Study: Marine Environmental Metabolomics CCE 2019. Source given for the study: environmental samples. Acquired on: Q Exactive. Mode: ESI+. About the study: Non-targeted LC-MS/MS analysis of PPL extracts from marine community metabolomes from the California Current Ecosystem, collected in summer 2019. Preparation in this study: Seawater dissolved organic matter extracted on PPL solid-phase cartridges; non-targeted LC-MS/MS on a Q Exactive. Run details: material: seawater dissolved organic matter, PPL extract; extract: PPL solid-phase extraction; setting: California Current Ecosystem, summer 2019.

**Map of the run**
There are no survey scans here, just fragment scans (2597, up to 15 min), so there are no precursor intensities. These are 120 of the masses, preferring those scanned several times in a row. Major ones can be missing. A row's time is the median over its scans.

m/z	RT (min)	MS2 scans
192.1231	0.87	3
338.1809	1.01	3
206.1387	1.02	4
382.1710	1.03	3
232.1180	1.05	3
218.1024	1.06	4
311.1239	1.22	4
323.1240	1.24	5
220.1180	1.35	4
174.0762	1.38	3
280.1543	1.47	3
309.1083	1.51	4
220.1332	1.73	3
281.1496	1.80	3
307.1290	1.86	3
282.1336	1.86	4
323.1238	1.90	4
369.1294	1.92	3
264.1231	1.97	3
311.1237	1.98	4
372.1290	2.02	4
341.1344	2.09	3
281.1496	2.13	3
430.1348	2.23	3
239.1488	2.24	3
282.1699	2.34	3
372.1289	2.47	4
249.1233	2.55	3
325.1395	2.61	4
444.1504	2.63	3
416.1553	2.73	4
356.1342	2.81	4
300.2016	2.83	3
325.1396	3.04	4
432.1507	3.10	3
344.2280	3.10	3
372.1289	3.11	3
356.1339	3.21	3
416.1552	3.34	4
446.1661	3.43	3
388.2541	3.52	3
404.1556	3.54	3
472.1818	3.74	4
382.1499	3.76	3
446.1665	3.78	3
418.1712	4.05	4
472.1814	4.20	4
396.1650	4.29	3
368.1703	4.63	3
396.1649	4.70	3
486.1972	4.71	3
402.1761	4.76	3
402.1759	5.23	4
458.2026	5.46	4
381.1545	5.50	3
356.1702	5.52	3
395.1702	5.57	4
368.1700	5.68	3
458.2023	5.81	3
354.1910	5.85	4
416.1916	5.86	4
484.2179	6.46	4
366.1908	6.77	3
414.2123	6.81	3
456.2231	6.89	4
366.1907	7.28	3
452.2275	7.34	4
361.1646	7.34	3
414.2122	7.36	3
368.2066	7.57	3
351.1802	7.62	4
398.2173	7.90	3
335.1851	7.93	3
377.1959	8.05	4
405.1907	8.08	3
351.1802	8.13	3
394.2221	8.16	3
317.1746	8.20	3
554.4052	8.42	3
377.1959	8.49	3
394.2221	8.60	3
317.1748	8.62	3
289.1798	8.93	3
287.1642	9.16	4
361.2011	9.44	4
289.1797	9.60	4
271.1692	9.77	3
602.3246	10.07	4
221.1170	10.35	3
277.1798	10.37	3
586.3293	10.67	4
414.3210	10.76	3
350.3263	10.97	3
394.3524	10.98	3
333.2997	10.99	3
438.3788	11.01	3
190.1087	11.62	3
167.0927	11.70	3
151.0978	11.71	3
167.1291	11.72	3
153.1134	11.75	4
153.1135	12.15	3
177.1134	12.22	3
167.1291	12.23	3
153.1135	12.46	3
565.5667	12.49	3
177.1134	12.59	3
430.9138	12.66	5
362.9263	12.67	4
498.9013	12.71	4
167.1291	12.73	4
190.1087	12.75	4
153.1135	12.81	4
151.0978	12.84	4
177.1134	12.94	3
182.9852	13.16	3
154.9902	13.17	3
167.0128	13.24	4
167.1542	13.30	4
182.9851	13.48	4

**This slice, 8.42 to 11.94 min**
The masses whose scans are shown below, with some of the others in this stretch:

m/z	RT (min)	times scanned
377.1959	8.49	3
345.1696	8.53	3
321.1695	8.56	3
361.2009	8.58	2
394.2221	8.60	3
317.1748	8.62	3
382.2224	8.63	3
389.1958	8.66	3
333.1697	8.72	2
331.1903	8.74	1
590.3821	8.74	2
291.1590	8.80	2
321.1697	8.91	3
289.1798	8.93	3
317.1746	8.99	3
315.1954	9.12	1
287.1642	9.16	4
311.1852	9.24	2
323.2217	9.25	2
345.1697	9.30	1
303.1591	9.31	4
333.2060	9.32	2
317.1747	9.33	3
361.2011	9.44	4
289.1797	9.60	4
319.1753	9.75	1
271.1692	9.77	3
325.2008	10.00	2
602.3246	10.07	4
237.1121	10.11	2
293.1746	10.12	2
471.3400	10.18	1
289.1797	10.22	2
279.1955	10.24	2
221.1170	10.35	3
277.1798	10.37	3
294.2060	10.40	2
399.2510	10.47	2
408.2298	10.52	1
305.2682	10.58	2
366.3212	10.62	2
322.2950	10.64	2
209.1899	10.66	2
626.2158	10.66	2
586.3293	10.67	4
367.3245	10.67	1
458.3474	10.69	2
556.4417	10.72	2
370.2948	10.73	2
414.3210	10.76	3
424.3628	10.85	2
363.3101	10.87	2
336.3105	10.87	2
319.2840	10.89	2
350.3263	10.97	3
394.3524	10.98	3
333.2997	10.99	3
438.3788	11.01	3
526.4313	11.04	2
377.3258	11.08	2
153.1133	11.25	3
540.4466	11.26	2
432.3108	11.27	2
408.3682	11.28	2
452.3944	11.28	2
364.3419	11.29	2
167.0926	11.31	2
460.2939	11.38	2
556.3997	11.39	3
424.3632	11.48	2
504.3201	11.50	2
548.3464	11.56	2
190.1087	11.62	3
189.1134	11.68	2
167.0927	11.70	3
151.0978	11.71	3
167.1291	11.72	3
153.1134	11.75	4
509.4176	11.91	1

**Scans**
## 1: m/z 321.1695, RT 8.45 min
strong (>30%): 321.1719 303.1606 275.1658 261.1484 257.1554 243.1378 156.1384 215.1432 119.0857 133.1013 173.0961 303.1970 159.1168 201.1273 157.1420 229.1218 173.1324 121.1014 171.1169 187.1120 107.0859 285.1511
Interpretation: C18H25O5+; most likely C18H24O5 as [M+H]+. No structure assigned.
Peak assignments:
  107.0859: C8H11+
  119.0857: C9H11+
  121.1014: C9H13+
  133.1013: C10H13+ loss of C8H12O5
  159.1168: C12H15+ loss of C6H10O5
  171.1169: C13H15+ loss of C5H10O5
  173.1324: C13H17+ loss of C5H8O5
  187.1120: C13H15O+ loss of C5H10O4
  201.1273: C14H17O+ loss of C4H8O4
  215.1432: C15H19O+ loss of C3H6O4
  229.1218: C15H17O2+ loss of C3H8O3
  243.1378: C16H19O2+ loss of C2H6O3
  261.1484: C16H21O3+ loss of C2H4O2
  303.1606: C18H23O4+ loss of H2O
  321.1719: precursor

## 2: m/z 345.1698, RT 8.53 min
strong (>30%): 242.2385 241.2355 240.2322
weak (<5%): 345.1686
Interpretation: The ion is C20H25O5+. This scan alone may not settle the call. Much of the strong signal is not assigned to this ion.

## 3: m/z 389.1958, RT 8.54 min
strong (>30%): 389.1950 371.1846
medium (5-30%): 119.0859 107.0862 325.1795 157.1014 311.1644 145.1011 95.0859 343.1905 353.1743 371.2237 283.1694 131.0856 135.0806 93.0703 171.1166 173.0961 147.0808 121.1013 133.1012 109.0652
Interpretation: The ion is C22H29O6+.
Peak assignments:
  93.0703: C7H9+
  95.0859: C7H11+
  107.0862: C8H11+
  109.0652: C7H9O+
  119.0859: C9H11+
  121.1013: C9H13+
  131.0856: C10H11+
  133.1012: C10H13+
  135.0806: C9H11O+
  147.0808: C10H11O+
  157.1014: C12H13+
  171.1166: C13H15+
  283.1694: C19H23O2+ loss of C3H6O4
  311.1644: C20H23O3+ loss of C2H6O3
  325.1795: C21H25O3+ loss of CH2O2 + H2O
  343.1905: C21H27O4+ loss of CH2O2
  389.1950: precursor

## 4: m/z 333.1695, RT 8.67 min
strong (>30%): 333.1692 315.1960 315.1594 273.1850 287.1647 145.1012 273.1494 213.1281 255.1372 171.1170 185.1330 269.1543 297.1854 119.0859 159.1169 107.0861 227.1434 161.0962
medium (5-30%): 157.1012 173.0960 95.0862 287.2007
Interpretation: The ion is C19H25O5+.
Peak assignments:
  95.0862: C7H11+
  107.0861: C8H11+
  119.0859: C9H11+
  157.1012: C12H13+ loss of C7H12O5
  159.1169: C12H15+ loss of C7H10O5
  161.0962: C11H13O+ loss of C8H12O4
  171.1170: C13H15+ loss of C6H10O5
  185.1330: C14H17+ loss of C5H8O5
  213.1281: C15H17O+ loss of C4H8O4
  227.1434: C16H19O+ loss of C3H6O4
  269.1543: C18H21O2+ loss of CH2O2 + H2O
  273.1494: C17H21O3+ loss of C2H4O2
  287.1647: C18H23O3+ loss of CH2O2
  315.1594: C19H23O4+ loss of H2O
  333.1692: precursor

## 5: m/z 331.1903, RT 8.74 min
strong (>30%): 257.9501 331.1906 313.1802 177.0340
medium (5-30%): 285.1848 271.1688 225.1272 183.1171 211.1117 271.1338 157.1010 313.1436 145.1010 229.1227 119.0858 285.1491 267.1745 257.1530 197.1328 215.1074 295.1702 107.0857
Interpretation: The ion is C20H27O4+.
Peak assignments:
  107.0857: C8H11+
  119.0858: C9H11+
  157.1010: C12H13+ loss of C8H14O4
  183.1171: C14H15+ loss of C6H12O4
  197.1328: C15H17+ loss of C5H10O4
  211.1117: C15H15O+ loss of C5H12O3
  215.1074: C14H15O2+ loss of C6H12O2
  225.1272: C16H17O+ loss of C4H10O3
  229.1227: C15H17O2+ loss of C5H10O2
  267.1745: C19H23O+ loss of CH2O2 + H2O
  271.1338: C17H19O3+ loss of C3H8O
  271.1688: C18H23O2+ loss of C2H4O2
  285.1491: C18H21O3+ loss of C2H6O
  285.1848: C19H25O2+ loss of CH2O2
  295.1702: C20H23O2+ loss of 2 H2O
  313.1802: C20H25O3+ loss of H2O
  331.1906: precursor

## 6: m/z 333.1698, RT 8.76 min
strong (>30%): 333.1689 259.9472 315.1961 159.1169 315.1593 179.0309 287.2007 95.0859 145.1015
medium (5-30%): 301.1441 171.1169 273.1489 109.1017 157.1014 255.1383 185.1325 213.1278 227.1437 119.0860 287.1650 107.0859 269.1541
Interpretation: The ion is C19H25O5+.
Peak assignments:
  95.0859: C7H11+
  107.0859: C8H11+
  109.1017: C8H13+
  119.0860: C9H11+
  157.1014: C12H13+ loss of C7H12O5
  159.1169: C12H15+ loss of C7H10O5
  171.1169: C13H15+ loss of C6H10O5
  185.1325: C14H17+ loss of C5H8O5
  213.1278: C15H17O+ loss of C4H8O4
  227.1437: C16H19O+ loss of C3H6O4
  255.1383: C17H19O2+ loss of C2H6O3
  269.1541: C18H21O2+ loss of CH2O2 + H2O
  273.1489: C17H21O3+ loss of C2H4O2
  287.1650: C18H23O3+ loss of CH2O2
  301.1441: C18H21O4+ loss of CH4O
  315.1593: C19H23O4+ loss of H2O
  333.1689: precursor

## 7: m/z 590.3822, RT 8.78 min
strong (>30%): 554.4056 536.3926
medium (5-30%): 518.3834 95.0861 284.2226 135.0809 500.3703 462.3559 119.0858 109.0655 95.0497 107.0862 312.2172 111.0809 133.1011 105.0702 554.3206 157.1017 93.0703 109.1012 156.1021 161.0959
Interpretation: Mass differences fit HCl to 554.4056. By mass alone: 161.0959 C11H13O+, 157.1017 C12H13+, 156.1021 C8H14NO2+, 135.0809 C9H11O+, 133.1011 C10H13+, 119.0858 C9H11+, 111.0809 C7H11O+, 109.1012 C8H13+, 107.0862 C8H11+, 105.0702 C8H9+, 95.0861 C7H11+, 95.0497 C6H7O+, 93.0703 C7H9+.

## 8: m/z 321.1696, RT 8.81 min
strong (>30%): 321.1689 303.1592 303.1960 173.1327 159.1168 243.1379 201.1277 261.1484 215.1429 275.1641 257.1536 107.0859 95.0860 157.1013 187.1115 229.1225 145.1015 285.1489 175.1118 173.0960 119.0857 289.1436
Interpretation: C18H25O5+; most likely C18H24O5 as [M+H]+. No structure assigned.
Peak assignments:
  95.0860: C7H11+
  107.0859: C8H11+
  119.0857: C9H11+
  157.1013: C12H13+ loss of C6H12O5
  159.1168: C12H15+ loss of C6H10O5
  173.1327: C13H17+ loss of C5H8O5
  175.1118: C12H15O+ loss of C6H10O4
  187.1115: C13H15O+ loss of C5H10O4
  201.1277: C14H17O+ loss of C4H8O4
  215.1429: C15H19O+ loss of C3H6O4
  229.1225: C15H17O2+ loss of C3H8O3
  243.1379: C16H19O2+ loss of C2H6O3
  257.1536: C17H21O2+ loss of CH2O2 + H2O
  261.1484: C16H21O3+ loss of C2H4O2
  275.1641: C17H23O3+ loss of CH2O2
  285.1489: C18H21O3+ loss of 2 H2O
  289.1436: C17H21O4+ loss of CH4O
  303.1592: C18H23O4+ loss of H2O
  321.1689: precursor

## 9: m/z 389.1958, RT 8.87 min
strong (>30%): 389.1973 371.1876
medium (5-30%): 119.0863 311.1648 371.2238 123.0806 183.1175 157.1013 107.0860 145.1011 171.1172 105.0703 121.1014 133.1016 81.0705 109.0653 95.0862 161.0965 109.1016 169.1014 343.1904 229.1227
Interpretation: The ion is C22H29O6+.
Chance of each structure for C22H28O6 [M+H]+:
  Quassin, COC1=CC(C)C2CC3OC(=O)CC4C(C)=C(OC)C(=O)C(C2(C)C1=O)C34C, p=45%
  COC1=CC(C)C2CC3OC(=O)C=C4C(C)C5OCOC5C(C43C)C2(C)C1=O, p=9%
  not listed, p=46%
Peak assignments:
  81.0705: C6H9+
  95.0862: C7H11+
  105.0703: C8H9+
  107.0860: C8H11+
  109.0653: C7H9O+
  109.1016: C8H13+
  119.0863: C9H11+
  121.1014: C9H13+
  123.0806: C8H11O+
  133.1016: C10H13+
  157.1013: C12H13+
  161.0965: C11H13O+
  169.1014: C13H13+
  171.1172: C13H15+
  183.1175: C14H15+
  229.1227: C15H17O2+ loss of C7H12O4
  311.1648: C20H23O3+ loss of C2H6O3
  343.1904: C21H27O4+ loss of CH2O2
  389.1973: precursor

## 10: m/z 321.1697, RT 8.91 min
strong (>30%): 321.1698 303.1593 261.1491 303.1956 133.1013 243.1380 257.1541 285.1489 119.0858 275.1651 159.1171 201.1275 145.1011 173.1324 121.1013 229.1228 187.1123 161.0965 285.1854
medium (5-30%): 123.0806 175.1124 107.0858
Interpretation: C18H25O5+; most likely C18H24O5 as [M+H]+. No structure assigned.
Peak assignments:
  107.0858: C8H11+
  119.0858: C9H11+
  121.1013: C9H13+
  123.0806: C8H11O+ loss of C10H14O4
  133.1013: C10H13+ loss of C8H12O5
  159.1171: C12H15+ loss of C6H10O5
  161.0965: C11H13O+ loss of C7H12O4
  173.1324: C13H17+ loss of C5H8O5
  175.1124: C12H15O+ loss of C6H10O4
  187.1123: C13H15O+ loss of C5H10O4
  201.1275: C14H17O+ loss of C4H8O4
  229.1228: C15H17O2+ loss of C3H8O3
  243.1380: C16H19O2+ loss of C2H6O3
  257.1541: C17H21O2+ loss of CH2O2 + H2O
  261.1491: C16H21O3+ loss of C2H4O2
  275.1651: C17H23O3+ loss of CH2O2
  285.1489: C18H21O3+ loss of 2 H2O
  303.1593: C18H23O4+ loss of H2O
  321.1698: precursor

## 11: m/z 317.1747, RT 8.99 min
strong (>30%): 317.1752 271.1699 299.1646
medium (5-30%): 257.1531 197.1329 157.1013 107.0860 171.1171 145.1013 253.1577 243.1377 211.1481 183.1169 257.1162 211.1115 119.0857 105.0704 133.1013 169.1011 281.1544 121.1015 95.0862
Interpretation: C19H25O4+; most likely C19H24O4 as [M+H]+. No structure assigned.
Peak assignments:
  95.0862: C7H11+
  105.0704: C8H9+
  107.0860: C8H11+
  119.0857: C9H11+ loss of C10H14O4
  121.1015: C9H13+ loss of C10H12O4
  133.1013: C10H13+ loss of C9H12O4
  157.1013: C12H13+ loss of C7H12O4
  169.1011: C13H13+ loss of C6H12O4
  171.1171: C13H15+ loss of C6H10O4
  183.1169: C14H15+ loss of C5H10O4
  197.1329: C15H17+ loss of C4H8O4
  211.1115: C15H15O+ loss of C4H10O3
  211.1481: C16H19+ loss of C3H6O4
  243.1377: C16H19O2+ loss of C3H6O2
  271.1699: C18H23O2+ loss of CH2O2
  281.1544: C19H21O2+ loss of 2 H2O
  299.1646: C19H23O3+ loss of H2O
  317.1752: precursor

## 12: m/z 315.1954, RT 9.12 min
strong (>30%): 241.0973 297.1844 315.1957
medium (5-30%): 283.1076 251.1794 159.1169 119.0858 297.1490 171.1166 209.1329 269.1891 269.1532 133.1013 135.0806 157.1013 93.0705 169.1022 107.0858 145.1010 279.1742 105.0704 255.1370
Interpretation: The ion is C20H27O3+.

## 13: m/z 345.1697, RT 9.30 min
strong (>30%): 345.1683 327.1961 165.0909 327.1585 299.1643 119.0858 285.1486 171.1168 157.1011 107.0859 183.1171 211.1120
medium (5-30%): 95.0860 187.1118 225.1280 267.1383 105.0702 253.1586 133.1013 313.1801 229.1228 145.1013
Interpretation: The ion is C20H25O5+.
Peak assignments:
  95.0860: C7H11+
  105.0702: C8H9+
  107.0859: C8H11+
  119.0858: C9H11+
  133.1013: C10H13+
  157.1011: C12H13+ loss of C8H12O5
  165.0909: C10H13O2+ loss of C10H12O3
  171.1168: C13H15+ loss of C7H10O5
  183.1171: C14H15+ loss of C6H10O5
  187.1118: C13H15O+ loss of C7H10O4
  211.1120: C15H15O+ loss of C5H10O4
  225.1280: C16H17O+ loss of C4H8O4
  229.1228: C15H17O2+ loss of C5H8O3
  253.1586: C18H21O+ loss of C2H4O4
  267.1383: C18H19O2+ loss of C2H6O3
  285.1486: C18H21O3+ loss of C2H4O2
  299.1643: C19H23O3+ loss of CH2O2
  345.1683: precursor

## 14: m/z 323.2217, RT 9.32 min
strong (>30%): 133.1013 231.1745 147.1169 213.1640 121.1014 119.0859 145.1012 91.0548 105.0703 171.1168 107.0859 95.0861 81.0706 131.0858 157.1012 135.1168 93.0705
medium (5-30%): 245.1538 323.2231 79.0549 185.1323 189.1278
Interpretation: A weak lead: MG 16:4, C19H30O4, [M+H]+.
Peak assignments:
  79.0549: C6H7+
  81.0706: C6H9+
  91.0548: C7H7+
  93.0705: C7H9+
  95.0861: C7H11+
  105.0703: C8H9+
  107.0859: C8H11+
  119.0859: C9H11+
  121.1014: C9H13+
  131.0858: C10H11+ loss of C9H20O4
  133.1013: C10H13+ loss of C9H18O4
  135.1168: C10H15+ loss of C9H16O4
  147.1169: C11H15+ loss of C8H16O4
  157.1012: C12H13+
  171.1168: C13H15+
  189.1278: C13H17O+ loss of C6H14O3
  213.1640: C16H21+
  231.1745: C16H23O+ loss of C3H8O3
  245.1538: C16H21O2+
  323.2231: precursor

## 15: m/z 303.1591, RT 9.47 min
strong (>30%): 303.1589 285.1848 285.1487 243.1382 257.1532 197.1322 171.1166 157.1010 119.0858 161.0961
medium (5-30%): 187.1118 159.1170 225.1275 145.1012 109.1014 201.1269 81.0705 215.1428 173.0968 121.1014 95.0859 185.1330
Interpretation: The ion is C18H23O4+.
Peak assignments:
  81.0705: C6H9+
  95.0859: C7H11+
  109.1014: C8H13+ loss of C10H10O4
  119.0858: C9H11+ loss of C9H12O4
  121.1014: C9H13+ loss of C9H10O4
  157.1010: C12H13+ loss of C6H10O4
  159.1170: C12H15+ loss of C6H8O4
  161.0961: C11H13O+ loss of C7H10O3
  171.1166: C13H15+ loss of C5H8O4
  185.1330: C14H17+ loss of C4H6O4
  187.1118: C13H15O+ loss of C5H8O3
  197.1322: C15H17+ loss of C3H6O4
  201.1269: C14H17O+ loss of C4H6O3
  215.1428: C15H19O+ loss of C3H4O3
  225.1275: C16H17O+ loss of C2H6O3
  243.1382: C16H19O2+ loss of C2H4O2
  257.1532: C17H21O2+ loss of CH2O2
  285.1487: C18H21O3+ loss of H2O
  303.1589: precursor

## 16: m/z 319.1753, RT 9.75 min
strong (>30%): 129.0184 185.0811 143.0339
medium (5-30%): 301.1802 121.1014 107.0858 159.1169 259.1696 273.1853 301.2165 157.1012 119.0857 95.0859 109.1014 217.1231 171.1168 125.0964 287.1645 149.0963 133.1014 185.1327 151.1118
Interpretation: Best ion formula, uncertain: C15H27O7+. This ion alone may not settle the call.
Peak assignments:
  95.0859: C7H11+
  107.0858: C8H11+
  109.1014: C8H13+
  119.0857: C9H11+
  121.1014: C9H13+ loss of C6H14O7
  125.0964: C8H13O+ loss of C7H14O6
  129.0184: C5H5O4+ loss of C10H22O3
  133.1014: C10H13+
  143.0339: C6H7O4+ loss of C9H20O3
  149.0963: C10H13O+
  151.1118: C10H15O+ loss of C5H12O6
  157.1012: C12H13+
  159.1169: C12H15+
  171.1168: C13H15+
  185.0811: C9H13O4+ loss of C6H14O3
  185.1327: C14H17+
  217.1231: C14H17O2+

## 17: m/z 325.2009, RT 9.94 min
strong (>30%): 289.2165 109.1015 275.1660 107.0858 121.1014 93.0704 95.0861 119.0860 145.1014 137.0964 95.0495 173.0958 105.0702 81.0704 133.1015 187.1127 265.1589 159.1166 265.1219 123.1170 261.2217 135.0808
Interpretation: Best ion formula, uncertain: C18H29O5+.
Peak assignments:
  81.0704: C6H9+
  93.0704: C7H9+
  95.0495: C6H7O+
  95.0861: C7H11+
  105.0702: C8H9+
  107.0858: C8H11+
  109.1015: C8H13+
  119.0860: C9H11+
  121.1014: C9H13+
  123.1170: C9H15+
  133.1015: C10H13+ loss of C8H16O5
  135.0808: C9H11O+ loss of C9H18O4
  137.0964: C9H13O+ loss of C9H16O4
  159.1166: C12H15+ loss of C6H14O5

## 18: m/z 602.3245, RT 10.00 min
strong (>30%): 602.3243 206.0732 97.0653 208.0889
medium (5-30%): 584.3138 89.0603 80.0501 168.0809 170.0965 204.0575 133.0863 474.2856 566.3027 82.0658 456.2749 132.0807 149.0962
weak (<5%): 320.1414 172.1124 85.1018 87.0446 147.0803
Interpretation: Ranked ion formulas (unconfirmed): C33H49NO7P+ 0.80. Assuming C33H49NO7P+: assigned ions: 584.3138 C33H47NO6P+, 566.3027 C33H45NO5P+, 320.1414 C17H23NO3P+, 172.1124 C12H14N+, 170.0965 C12H12N+, 168.0809 C12H10N+, 149.0962 C10H13O+, 147.0803 C10H11O+, 132.0807 C9H10N+, 97.0653 C6H9O+, 87.0446 C4H7O2+, 85.1018 C6H13+, 82.0658 C5H8N+, 80.0501 C5H6N+.

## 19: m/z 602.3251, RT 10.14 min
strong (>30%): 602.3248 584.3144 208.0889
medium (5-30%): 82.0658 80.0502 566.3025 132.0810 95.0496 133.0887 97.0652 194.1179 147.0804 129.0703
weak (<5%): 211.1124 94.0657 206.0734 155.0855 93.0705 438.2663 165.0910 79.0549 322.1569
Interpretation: By mass alone: 155.0855 C12H11+, 147.0804 C10H11O+, 132.0810 C9H10N+, 129.0703 C10H9+, 97.0652 C6H9O+, 95.0496 C6H7O+, 94.0657 C6H8N+, 93.0705 C7H9+, 79.0549 C6H7+.

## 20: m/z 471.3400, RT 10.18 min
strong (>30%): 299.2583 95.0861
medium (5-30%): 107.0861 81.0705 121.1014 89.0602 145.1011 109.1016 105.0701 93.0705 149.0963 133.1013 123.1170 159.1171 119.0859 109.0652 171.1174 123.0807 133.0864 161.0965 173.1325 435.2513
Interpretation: By mass alone: 173.1325 C13H17+, 171.1174 C13H15+, 159.1171 C12H15+, 149.0963 C10H13O+, 133.1013 C10H13+, 133.0864 C6H13O3+, 123.1170 C9H15+, 123.0807 C8H11O+, 121.1014 C9H13+, 119.0859 C9H11+, 109.1016 C8H13+, 109.0652 C7H9O+, 107.0861 C8H11+, 105.0701 C8H9+, 95.0861 C7H11+, 93.0705 C7H9+, 89.0602 C4H9O2+, 81.0705 C6H9+. Possible markers: 89.0602 (polyethylene glycol unit).

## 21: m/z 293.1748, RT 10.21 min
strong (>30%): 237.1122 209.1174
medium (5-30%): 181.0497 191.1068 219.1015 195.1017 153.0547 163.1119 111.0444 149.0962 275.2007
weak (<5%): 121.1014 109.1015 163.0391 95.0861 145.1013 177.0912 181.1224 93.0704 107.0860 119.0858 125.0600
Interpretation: C17H25O4+; most likely C17H24O4 as [M+H]+. No structure assigned.
Peak assignments:
  109.1015: C8H13+ loss of C9H12O4
  111.0444: C6H7O2+ loss of C11H18O2
  121.1014: C9H13+ loss of C8H12O4
  149.0962: C10H13O+ loss of C7H12O3
  153.0547: C8H9O3+ loss of C9H16O
  163.0391: C9H7O3+ loss of C8H18O
  163.1119: C11H15O+ loss of C6H10O3
  181.0497: C9H9O4+ loss of C8H16
  191.1068: C12H15O2+ loss of C5H10O2
  195.1017: C11H15O3+ loss of C6H10O
  209.1174: C12H17O3+ loss of C5H8O
  219.1015: C13H15O3+ loss of C4H10O
  237.1122: C13H17O4+ loss of C4H8

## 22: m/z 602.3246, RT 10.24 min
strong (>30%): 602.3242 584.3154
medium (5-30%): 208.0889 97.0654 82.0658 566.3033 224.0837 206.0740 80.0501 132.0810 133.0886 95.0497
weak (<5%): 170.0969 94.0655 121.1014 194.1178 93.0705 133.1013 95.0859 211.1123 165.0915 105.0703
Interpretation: Ranked ion formulas (unconfirmed): C34H49ClNO6+ 0.17. Mass differences fit H2O to 584.3154. By mass alone: 170.0969 C12H12N+, 165.0915 C10H13O2+, 133.1013 C10H13+, 132.0810 C9H10N+, 121.1014 C9H13+, 105.0703 C8H9+, 97.0654 C6H9O+, 95.0859 C7H11+, 95.0497 C6H7O+, 94.0655 C6H8N+, 93.0705 C7H9+, 80.0501 C5H6N+.

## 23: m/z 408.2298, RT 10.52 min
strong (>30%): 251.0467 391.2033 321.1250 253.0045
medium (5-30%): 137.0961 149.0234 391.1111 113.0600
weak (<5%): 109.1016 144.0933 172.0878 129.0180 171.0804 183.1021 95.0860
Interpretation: C22H35NO4P+; most likely C22H31O4P as [M+NH4]+. No structure assigned.
Peak assignments:
  109.1016: C8H13+
  137.0961: C9H13O+
  251.0467: C12H12O4P+ loss of C10H23N
  321.1250: C17H22O4P+ loss of C5H13N
  391.2033: C22H32O4P+ loss of NH3

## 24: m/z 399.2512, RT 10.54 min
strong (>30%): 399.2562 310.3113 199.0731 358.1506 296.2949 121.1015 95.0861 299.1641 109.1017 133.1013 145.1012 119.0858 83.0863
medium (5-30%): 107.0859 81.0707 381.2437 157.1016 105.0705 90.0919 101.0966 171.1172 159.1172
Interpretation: By mass alone: 171.1172 C13H15+, 159.1172 C12H15+, 157.1016 C12H13+, 133.1013 C10H13+, 121.1015 C9H13+, 119.0858 C9H11+, 109.1017 C8H13+, 107.0859 C8H11+, 105.0705 C8H9+, 101.0966 C6H13O+, 95.0861 C7H11+, 90.0919 C4H12NO+.

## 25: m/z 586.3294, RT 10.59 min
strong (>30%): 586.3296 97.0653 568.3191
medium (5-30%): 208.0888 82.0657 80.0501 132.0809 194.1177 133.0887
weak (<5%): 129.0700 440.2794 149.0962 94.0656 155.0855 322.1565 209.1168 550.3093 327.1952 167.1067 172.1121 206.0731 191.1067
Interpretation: Ranked ion formulas (unconfirmed): C33H49NO6P+ 0.87. Assuming C33H49NO6P+: peaks explained: 568.3191 C33H47NO5P+, 550.3093 C33H45NO4P+, 327.1952 C21H27O3+, 322.1565 C17H25NO3P+, 209.1168 C12H17O3+, 194.1177 C11H16NO2+, 191.1067 C12H15O2+, 172.1121 C12H14N+, 167.1067 C10H15O2+, 155.0855 C12H11+, 149.0962 C10H13O+, 132.0809 C9H10N+, 129.0700 C10H9+, 97.0653 C6H9O+, 94.0656 C6H8N+, 82.0657 C5H8N+, 80.0501 C5H6N+. Mass differences fit H2O to 568.3191.

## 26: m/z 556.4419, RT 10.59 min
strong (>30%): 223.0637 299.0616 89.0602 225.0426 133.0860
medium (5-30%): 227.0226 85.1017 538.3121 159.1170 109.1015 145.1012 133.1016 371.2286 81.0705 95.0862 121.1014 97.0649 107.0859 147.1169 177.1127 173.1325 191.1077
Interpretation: C28H62NO9+; most likely C28H58O9 as [M+NH4]+. No structure assigned. Likely class: Organooxygen compounds.
Chance of each structure for C28H58O9 [M+NH4]+:
  Octaethylene glycol monododecyl ether, CCCCCCCCCCCCOCCOCCOCCOCCOCCOCCOCCOCCO, p=50%
  not listed, p=50%
Peak assignments:
  81.0705: C6H9+
  85.1017: C6H13+
  89.0602: C4H9O2+
  95.0862: C7H11+
  97.0649: C6H9O+
  107.0859: C8H11+
  109.1015: C8H13+
  121.1014: C9H13+
  133.0860: C6H13O3+
  133.1016: C10H13+
  147.1169: C11H15+
  159.1170: C12H15+
  173.1325: C13H17+
  177.1127: C8H17O4+
  191.1077: C12H15O2+
  371.2286: C16H35O9+ loss of C12H27N

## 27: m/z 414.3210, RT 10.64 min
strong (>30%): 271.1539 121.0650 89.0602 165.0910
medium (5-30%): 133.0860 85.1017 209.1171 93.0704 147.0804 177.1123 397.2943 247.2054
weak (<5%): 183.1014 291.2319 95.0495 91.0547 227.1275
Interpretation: C23H44NO5+; most likely C23H40O5 as [M+NH4]+. No structure assigned.
Peak assignments:
  85.1017: C6H13+
  93.0704: C7H9+
  95.0495: C6H7O+
  121.0650: C8H9O+
  147.0804: C10H11O+
  165.0910: C10H13O2+
  183.1014: C10H15O3+
  209.1171: C12H17O3+
  271.1539: C14H23O5+ loss of C9H21N

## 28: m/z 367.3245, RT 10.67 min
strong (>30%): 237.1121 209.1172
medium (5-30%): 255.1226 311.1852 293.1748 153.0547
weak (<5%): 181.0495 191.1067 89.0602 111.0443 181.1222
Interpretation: The ion is C19H44NO5+. What was isolated is the M+1 isotope of that ion.

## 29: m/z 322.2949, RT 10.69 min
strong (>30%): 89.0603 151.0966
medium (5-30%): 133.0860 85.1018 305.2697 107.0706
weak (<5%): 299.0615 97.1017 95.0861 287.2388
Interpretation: Tentatively 2-[2-(2-undecoxyethoxy)ethoxy]ethanol, CCCCCCCCCCCOCCOCCOCCO or a related isomer (C17H36O4, [M+NH4]+). Likely class: Organooxygen compounds.
Peak assignments:
  85.1018: C6H13+
  107.0706: C4H11O3+
  151.0966: C6H15O4+ loss of C11H25N
  305.2697: C17H37O4+ loss of NH3

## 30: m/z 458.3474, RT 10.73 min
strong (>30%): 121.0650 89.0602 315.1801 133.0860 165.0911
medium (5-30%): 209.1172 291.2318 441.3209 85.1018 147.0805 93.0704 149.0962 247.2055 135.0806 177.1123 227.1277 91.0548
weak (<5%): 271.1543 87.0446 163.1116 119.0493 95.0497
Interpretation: C25H48NO6+; most likely C25H44O6 as [M+NH4]+. No structure assigned.
Chance of each structure for C25H44O6 [M+NH4]+:
  CCCCCCC(C)(C)c1ccc(OCCOCCOCCOCCOCCO)cc1, p=28%
  CCCCCCCCCc1ccc(OCCOCCOCCOCCOCCO)cc1, p=14%
  not listed, p=58%
Peak assignments:
  85.1018: C6H13+
  87.0446: C4H7O2+
  91.0548: C7H7+
  93.0704: C7H9+
  121.0650: C8H9O+
  135.0806: C9H11O+
  147.0805: C10H11O+
  149.0962: C10H13O+
  165.0911: C10H13O2+
  209.1172: C12H17O3+
  227.1277: C12H19O4+
  247.2055: C17H27O+
  271.1543: C14H23O5+ loss of C11H25NO
  315.1801: C16H27O6+ loss of C9H21N
  441.3209: C25H45O6+ loss of NH3

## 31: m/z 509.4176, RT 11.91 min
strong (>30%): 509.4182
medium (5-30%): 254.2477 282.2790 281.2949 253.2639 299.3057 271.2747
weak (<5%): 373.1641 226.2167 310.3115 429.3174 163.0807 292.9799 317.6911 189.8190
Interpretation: Unassigned.

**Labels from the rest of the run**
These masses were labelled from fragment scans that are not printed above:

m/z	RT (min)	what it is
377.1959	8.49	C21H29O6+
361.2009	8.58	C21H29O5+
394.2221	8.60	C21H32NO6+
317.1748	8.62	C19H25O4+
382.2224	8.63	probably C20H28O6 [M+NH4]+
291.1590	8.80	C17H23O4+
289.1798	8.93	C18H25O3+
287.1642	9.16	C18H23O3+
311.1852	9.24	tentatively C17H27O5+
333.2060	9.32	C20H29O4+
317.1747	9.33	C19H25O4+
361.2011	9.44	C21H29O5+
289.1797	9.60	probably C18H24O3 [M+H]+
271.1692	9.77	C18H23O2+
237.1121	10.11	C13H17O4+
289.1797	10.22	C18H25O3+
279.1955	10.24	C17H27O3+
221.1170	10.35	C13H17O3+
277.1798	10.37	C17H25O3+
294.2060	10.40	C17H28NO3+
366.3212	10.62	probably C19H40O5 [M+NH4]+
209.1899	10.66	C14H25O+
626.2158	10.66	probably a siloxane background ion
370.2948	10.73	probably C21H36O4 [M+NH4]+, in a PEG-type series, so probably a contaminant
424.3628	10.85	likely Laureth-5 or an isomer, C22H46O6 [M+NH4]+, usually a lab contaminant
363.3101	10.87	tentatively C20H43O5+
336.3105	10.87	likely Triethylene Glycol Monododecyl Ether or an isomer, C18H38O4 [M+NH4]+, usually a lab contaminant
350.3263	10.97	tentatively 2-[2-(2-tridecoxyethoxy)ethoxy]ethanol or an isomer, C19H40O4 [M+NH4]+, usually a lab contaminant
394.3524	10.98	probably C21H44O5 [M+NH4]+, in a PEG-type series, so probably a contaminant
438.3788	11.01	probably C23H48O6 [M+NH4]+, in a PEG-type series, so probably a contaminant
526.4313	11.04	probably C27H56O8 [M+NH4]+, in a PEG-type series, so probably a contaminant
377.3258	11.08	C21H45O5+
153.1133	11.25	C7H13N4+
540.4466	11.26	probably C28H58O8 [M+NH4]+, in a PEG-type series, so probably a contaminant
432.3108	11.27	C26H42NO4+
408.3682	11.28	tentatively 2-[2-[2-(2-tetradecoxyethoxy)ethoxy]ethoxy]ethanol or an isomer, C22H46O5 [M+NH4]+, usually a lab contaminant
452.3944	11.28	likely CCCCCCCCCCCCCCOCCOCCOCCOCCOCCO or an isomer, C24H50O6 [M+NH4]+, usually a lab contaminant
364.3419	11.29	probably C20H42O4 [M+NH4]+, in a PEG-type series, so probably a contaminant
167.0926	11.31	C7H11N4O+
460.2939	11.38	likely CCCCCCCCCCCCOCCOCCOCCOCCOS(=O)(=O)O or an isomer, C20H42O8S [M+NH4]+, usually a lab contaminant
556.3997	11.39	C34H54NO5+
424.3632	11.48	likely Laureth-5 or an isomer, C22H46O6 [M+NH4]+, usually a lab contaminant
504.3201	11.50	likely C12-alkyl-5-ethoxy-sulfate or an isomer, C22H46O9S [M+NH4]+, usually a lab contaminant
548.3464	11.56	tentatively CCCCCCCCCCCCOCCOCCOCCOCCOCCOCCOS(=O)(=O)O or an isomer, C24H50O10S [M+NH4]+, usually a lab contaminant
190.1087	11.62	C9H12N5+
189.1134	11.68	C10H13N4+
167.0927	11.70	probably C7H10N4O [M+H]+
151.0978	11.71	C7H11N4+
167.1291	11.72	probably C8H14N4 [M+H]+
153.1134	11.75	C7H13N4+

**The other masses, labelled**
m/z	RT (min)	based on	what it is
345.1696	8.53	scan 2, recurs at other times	probably C20H25O5+ (the spectrum may be mixed) (perhaps background, or a peak's tail)
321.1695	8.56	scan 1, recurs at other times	probably C18H24O5 [M+H]+ (perhaps background, or a peak's tail)
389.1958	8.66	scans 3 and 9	C22H29O6+
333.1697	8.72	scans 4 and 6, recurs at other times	C19H25O5+ (perhaps background, or a peak's tail)
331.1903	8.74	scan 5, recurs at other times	C20H27O4+ (perhaps background, or a peak's tail)
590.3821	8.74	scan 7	unknown
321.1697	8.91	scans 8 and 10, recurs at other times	probably C18H24O5 [M+H]+ (perhaps background, or a peak's tail)
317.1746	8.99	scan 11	probably C19H24O4 [M+H]+
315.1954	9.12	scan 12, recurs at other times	probably C20H27O3+ (perhaps background, or a peak's tail)
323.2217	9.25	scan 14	tentatively MG 16:4, C19H30O4 [M+H]+
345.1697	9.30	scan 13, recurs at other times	C20H25O5+ (perhaps background, or a peak's tail)
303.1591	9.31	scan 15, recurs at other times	C18H23O4+ (perhaps background, or a peak's tail)
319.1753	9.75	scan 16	tentatively C15H27O7+
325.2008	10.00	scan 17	tentatively C18H29O5+
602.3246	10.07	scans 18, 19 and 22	unknown
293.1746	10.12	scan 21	probably C17H24O4 [M+H]+
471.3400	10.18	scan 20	unknown
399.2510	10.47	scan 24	unknown
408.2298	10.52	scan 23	probably C22H31O4P [M+NH4]+
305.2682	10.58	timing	probably [M+H]+ of the molecule that gives 322.2950 (tentatively 2-[2-(2-undecoxyethoxy)ethoxy]ethanol or an isomer), usually a lab contaminant
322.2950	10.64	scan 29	tentatively 2-[2-(2-undecoxyethoxy)ethoxy]ethanol or an isomer, C17H36O4 [M+NH4]+, usually a lab contaminant
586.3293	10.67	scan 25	unknown
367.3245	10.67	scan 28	perhaps an isotope peak of C19H44NO5+
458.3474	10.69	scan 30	probably C25H44O6 [M+NH4]+, in a PEG-type series, so probably a contaminant
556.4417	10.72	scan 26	probably C28H58O9 [M+NH4]+, in a PEG-type series, so probably a contaminant
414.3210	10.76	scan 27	probably C23H40O5 [M+NH4]+, in a PEG-type series, so probably a contaminant
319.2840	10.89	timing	probably [M+H]+ of the molecule that gives 336.3105 (likely Triethylene Glycol Monododecyl Ether or an isomer), usually a lab contaminant
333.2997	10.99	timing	probably [M+H]+ of the molecule that gives 350.3263 (tentatively 2-[2-(2-tridecoxyethoxy)ethoxy]ethanol or an isomer), usually a lab contaminant
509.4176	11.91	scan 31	unknown

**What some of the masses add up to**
- At 10.64 min, 2 masses probably come from one molecule, tentatively 2-[2-(2-undecoxyethoxy)ethoxy]ethanol or an isomer (C17H36O4), usually a lab contaminant: 322.2950 [M+NH4]+ and 305.2682 [M+H]+.
- At 10.87 min, 2 masses probably come from one molecule, likely Triethylene Glycol Monododecyl Ether or an isomer (C18H38O4), usually a lab contaminant: 336.3105 [M+NH4]+ and 319.2840 [M+H]+.
- At 10.97 min, 2 masses probably come from one molecule, tentatively 2-[2-(2-tridecoxyethoxy)ethoxy]ethanol or an isomer (C19H40O4), usually a lab contaminant: 350.3263 [M+NH4]+ and 333.2997 [M+H]+.